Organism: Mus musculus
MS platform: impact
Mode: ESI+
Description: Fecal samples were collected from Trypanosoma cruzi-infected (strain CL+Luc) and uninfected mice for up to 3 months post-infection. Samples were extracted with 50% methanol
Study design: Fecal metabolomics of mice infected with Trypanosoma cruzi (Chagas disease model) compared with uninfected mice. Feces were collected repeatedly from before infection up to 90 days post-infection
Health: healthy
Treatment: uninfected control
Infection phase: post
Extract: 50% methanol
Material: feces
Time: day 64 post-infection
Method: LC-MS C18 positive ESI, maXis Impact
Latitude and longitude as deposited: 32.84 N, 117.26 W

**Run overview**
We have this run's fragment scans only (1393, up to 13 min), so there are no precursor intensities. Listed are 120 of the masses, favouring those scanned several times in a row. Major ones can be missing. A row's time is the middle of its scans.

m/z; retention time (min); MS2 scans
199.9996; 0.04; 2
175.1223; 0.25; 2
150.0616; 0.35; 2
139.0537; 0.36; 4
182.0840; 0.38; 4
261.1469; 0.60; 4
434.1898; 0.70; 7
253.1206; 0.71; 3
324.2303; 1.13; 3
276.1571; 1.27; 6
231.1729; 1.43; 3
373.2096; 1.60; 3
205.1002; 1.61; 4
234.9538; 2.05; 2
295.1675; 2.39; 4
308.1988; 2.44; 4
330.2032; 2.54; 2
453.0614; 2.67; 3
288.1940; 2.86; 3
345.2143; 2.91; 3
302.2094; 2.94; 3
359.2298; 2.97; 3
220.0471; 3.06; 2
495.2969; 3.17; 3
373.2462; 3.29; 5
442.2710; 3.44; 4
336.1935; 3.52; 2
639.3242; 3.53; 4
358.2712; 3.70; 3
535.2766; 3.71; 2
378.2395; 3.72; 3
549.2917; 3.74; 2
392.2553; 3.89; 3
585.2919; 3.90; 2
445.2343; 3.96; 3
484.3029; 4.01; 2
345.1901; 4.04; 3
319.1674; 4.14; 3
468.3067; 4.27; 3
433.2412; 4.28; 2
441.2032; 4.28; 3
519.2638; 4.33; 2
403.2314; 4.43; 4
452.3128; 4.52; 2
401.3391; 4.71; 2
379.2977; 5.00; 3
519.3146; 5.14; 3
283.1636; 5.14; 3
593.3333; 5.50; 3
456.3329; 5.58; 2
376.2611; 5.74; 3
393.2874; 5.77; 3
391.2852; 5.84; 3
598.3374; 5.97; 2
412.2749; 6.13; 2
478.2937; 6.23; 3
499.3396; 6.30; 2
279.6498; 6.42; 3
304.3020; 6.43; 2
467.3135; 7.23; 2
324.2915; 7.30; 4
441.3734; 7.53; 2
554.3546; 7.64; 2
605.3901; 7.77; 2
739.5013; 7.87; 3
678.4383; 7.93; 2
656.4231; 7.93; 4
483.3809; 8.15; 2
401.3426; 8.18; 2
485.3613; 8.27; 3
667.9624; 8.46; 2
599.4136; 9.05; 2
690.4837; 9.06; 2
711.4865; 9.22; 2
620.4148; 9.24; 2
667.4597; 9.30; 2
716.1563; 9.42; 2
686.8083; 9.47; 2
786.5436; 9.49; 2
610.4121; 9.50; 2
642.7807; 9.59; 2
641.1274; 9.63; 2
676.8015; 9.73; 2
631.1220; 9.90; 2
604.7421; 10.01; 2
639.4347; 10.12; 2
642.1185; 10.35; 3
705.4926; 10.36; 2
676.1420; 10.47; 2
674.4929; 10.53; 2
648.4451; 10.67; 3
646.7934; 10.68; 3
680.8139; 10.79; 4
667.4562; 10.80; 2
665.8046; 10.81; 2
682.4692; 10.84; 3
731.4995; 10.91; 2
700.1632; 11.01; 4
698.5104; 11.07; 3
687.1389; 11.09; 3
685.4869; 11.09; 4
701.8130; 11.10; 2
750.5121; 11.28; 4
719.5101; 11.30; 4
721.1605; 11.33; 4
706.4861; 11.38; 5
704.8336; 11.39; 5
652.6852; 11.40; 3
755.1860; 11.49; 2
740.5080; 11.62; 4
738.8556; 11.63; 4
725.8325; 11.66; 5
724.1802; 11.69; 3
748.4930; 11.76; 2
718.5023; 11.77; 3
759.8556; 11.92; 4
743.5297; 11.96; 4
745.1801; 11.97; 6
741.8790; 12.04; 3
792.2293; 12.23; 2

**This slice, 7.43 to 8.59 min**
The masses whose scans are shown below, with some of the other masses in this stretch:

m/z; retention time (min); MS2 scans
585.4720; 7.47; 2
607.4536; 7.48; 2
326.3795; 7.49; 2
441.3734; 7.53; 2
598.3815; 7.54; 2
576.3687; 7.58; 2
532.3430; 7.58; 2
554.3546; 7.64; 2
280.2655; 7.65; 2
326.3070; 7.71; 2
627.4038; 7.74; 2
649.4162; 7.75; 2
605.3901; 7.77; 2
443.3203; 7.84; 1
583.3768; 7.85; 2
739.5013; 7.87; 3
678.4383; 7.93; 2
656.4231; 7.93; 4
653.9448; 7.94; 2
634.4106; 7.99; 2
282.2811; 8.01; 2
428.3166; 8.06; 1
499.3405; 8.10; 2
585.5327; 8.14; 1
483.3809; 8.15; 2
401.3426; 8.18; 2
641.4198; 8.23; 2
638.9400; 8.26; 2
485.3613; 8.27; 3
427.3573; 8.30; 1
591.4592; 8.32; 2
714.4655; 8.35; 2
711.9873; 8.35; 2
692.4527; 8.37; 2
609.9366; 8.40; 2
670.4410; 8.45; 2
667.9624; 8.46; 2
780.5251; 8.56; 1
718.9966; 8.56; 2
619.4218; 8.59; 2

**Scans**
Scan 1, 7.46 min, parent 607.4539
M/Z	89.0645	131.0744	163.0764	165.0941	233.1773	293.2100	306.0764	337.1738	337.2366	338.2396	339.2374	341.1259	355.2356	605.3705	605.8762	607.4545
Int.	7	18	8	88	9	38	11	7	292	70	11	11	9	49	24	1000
Best ion formula, uncertain: C34H64NaO7+.
Annotated peaks:
  607.4545 C34H64NaO7+ (precursor)
  337.2366 C18H34NaO4+
  293.2100 C16H30NaO3+

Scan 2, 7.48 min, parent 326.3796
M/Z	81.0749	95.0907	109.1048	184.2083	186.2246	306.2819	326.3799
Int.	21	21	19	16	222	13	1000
Tentatively Didecyl-dimethylammonium, CCCCCCCCCC[N+](C)(C)CCCCCCCCCC or a related isomer (C22H48N, [M]+). Confidence 0.55. Class: Organonitrogen compounds.
Annotated peaks:
  326.3799 C22H48N+ (precursor)
  186.2246 C12H28N+
  184.2083 C12H26N+

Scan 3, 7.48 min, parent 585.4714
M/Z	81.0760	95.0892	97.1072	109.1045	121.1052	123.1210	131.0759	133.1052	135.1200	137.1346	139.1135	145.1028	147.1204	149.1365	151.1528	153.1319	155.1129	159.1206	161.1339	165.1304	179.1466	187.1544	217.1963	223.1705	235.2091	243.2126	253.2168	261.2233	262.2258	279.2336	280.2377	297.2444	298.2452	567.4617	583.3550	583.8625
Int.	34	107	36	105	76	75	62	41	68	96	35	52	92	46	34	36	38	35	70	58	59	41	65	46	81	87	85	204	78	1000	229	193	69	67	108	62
Best ion formula, uncertain: C34H65O7+.
Annotated peaks:
  567.4617 C34H63O6+ loss of H2O
  297.2444 C18H33O3+
  279.2336 C18H31O2+
  261.2233 C18H29O+
  253.2168 C16H29O2+
  243.2126 C18H27+
  235.2091 C16H27O+
  223.1705 C14H23O2+
  217.1963 C16H25+
  165.1304 C11H17O+
  161.1339 C12H17+
  145.1028 C11H13+
  137.1346 C10H17+

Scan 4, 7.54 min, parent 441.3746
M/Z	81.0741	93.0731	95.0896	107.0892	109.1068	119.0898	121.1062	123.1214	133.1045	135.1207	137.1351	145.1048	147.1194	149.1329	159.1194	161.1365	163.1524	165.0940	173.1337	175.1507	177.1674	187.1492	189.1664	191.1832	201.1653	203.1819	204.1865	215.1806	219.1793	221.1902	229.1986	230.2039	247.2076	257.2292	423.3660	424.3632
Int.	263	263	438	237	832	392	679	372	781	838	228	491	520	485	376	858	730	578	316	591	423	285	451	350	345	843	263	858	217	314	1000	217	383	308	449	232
Ion formula C30H49O2+; adduct and structure open. This scan alone may not settle the call. Some main peaks are unassigned, so the spectrum may be mixed.

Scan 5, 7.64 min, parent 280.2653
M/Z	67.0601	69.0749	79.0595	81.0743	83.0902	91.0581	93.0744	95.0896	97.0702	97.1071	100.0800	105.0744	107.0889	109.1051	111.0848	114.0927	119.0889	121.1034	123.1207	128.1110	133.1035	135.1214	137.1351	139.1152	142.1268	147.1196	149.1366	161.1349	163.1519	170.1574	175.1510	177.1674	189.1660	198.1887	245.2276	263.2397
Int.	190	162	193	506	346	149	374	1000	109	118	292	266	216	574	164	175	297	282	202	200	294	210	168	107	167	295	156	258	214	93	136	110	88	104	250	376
Losses from the precursor: NH3 to 263.2397, H2O + NH3 to 245.2276. No formula scored well. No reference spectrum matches.

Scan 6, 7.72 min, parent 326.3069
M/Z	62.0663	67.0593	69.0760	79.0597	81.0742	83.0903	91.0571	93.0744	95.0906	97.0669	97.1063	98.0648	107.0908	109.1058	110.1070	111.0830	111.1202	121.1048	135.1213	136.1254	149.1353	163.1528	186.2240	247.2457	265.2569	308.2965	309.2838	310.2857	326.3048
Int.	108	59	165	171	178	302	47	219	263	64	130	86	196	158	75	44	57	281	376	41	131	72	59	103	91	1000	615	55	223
Ion C20H40NO2+, likely [M+H]+ of C20H39NO2; structure open. Some main peaks are unassigned, so the spectrum may be mixed.

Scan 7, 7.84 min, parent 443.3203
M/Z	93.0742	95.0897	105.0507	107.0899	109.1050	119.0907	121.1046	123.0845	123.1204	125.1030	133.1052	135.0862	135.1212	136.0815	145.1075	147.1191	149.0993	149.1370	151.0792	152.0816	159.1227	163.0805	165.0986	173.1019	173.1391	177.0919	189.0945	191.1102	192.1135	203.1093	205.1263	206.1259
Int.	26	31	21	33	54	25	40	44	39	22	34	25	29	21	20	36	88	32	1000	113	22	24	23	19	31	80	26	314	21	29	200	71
Best ion formula, uncertain: C28H43O4+. This scan alone may not settle the call. Some main peaks are unassigned, so the spectrum may be mixed.

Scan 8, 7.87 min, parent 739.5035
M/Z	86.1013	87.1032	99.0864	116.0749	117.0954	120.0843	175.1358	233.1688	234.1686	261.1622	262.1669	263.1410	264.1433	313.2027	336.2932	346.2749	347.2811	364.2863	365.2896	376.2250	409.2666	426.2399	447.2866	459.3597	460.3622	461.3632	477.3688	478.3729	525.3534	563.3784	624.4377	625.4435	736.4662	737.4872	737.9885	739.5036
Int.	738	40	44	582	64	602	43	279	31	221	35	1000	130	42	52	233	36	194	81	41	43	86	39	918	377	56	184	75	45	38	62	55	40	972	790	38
Ion formula C42H67N4O7+; adduct and structure open. This scan alone may not settle the call.

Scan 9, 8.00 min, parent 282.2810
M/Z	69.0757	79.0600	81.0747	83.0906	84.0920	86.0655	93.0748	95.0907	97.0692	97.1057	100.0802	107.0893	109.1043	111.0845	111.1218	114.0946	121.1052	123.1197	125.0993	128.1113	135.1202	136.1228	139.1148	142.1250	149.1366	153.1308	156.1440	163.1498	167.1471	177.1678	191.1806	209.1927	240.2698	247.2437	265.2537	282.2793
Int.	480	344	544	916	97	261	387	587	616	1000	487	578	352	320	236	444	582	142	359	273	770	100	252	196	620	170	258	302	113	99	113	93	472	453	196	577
Losses from the precursor: H2O + NH3 to 247.2437, C2H2O to 240.2698. No formula scored well. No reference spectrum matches.

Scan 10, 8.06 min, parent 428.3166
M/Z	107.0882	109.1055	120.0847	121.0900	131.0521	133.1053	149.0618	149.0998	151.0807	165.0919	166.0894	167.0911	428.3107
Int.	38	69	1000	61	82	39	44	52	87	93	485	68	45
Best ion formula, uncertain: C27H42NO3+. This scan alone may not settle the call. Some main peaks are unassigned, so the spectrum may be mixed.

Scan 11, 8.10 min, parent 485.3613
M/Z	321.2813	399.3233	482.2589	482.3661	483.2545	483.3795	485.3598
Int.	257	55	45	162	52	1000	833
Ion formula C29H50NaO4+; adduct and structure open. Another ion of the same compound would help confirm this.

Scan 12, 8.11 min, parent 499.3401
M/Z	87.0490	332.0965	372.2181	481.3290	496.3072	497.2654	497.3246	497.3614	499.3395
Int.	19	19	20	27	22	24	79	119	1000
Ion C29H48NaO5+, likely [M+Na]+ of C29H48O5; structure open.

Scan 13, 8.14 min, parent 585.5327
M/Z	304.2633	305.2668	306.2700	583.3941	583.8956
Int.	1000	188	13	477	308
Best ion formula, uncertain: C36H70N2NaO2+. Another ion of the same compound would help confirm this. Confidence 0.55.

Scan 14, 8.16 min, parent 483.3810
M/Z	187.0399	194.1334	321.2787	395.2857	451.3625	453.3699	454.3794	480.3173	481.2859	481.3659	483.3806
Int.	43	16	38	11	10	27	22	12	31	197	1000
Best ion formula, uncertain: C30H52NaO3+. This scan alone may not settle the call.

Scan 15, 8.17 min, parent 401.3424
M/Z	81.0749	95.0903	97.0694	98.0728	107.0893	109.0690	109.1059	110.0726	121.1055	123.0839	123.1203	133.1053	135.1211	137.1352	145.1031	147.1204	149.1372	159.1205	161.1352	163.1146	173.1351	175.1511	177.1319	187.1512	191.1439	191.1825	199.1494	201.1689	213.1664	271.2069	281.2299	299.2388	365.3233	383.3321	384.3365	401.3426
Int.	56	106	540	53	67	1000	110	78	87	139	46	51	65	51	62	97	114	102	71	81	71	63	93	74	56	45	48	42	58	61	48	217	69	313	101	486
Ion C27H45O2+, likely [M+H]+ of C27H44O2; structure open. Some main peaks are unassigned, so the spectrum may be mixed.

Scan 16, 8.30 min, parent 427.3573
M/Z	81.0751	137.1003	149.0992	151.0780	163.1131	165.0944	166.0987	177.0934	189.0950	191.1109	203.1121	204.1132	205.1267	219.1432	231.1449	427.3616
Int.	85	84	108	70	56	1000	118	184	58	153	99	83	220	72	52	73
Ion formula C29H47O2+; adduct and structure open. This scan alone may not settle the call. Some main peaks are unassigned, so the spectrum may be mixed.

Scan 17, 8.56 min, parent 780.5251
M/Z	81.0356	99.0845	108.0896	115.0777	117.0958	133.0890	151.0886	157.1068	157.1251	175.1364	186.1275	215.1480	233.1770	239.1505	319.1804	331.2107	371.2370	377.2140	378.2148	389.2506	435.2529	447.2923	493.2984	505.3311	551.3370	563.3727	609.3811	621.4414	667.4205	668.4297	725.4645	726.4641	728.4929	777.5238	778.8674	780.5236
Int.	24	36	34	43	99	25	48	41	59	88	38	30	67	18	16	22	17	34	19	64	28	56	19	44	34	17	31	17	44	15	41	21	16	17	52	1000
No formula scored well. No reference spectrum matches.

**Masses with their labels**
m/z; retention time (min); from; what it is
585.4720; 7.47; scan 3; tentatively C34H65O7+
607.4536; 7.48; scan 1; tentatively C34H64NaO7+
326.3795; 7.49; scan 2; tentatively Didecyl-dimethylammonium or an isomer, C22H48N [M]+, usually a lab contaminant
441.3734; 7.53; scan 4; probably C30H49O2+ (the spectrum may be mixed)
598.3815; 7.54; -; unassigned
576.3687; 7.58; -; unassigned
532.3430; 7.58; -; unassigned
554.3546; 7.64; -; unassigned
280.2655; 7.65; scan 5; unassigned
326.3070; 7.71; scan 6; probably C20H39NO2 [M+H]+ (the spectrum may be mixed)
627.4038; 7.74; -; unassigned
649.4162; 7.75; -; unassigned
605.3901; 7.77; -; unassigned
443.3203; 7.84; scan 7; tentatively C28H43O4+ (the spectrum may be mixed)
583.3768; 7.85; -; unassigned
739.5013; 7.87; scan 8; probably C42H67N4O7+
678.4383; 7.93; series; probably an ethoxylated polymer, in a series 44.026 Da apart in neutral mass
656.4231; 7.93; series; probably an ethoxylated polymer, in a series 44.026 Da apart in neutral mass
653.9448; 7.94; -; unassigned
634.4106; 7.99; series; probably an ethoxylated polymer, in a series 44.026 Da apart in neutral mass
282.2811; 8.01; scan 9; unassigned
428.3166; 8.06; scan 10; tentatively C27H42NO3+ (the spectrum may be mixed)
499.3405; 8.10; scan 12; probably C29H48O5 [M+Na]+
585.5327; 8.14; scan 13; tentatively C36H70N2NaO2+
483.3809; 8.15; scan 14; tentatively C30H52NaO3+
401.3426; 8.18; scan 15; probably C27H44O2 [M+H]+ (the spectrum may be mixed)
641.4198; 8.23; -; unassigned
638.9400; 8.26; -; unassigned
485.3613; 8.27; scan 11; probably C29H50NaO4+
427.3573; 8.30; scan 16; probably C29H47O2+ (the spectrum may be mixed)
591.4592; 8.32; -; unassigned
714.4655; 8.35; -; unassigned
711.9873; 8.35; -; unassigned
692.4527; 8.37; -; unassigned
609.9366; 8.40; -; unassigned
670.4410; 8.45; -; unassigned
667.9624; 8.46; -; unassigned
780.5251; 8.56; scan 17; unassigned
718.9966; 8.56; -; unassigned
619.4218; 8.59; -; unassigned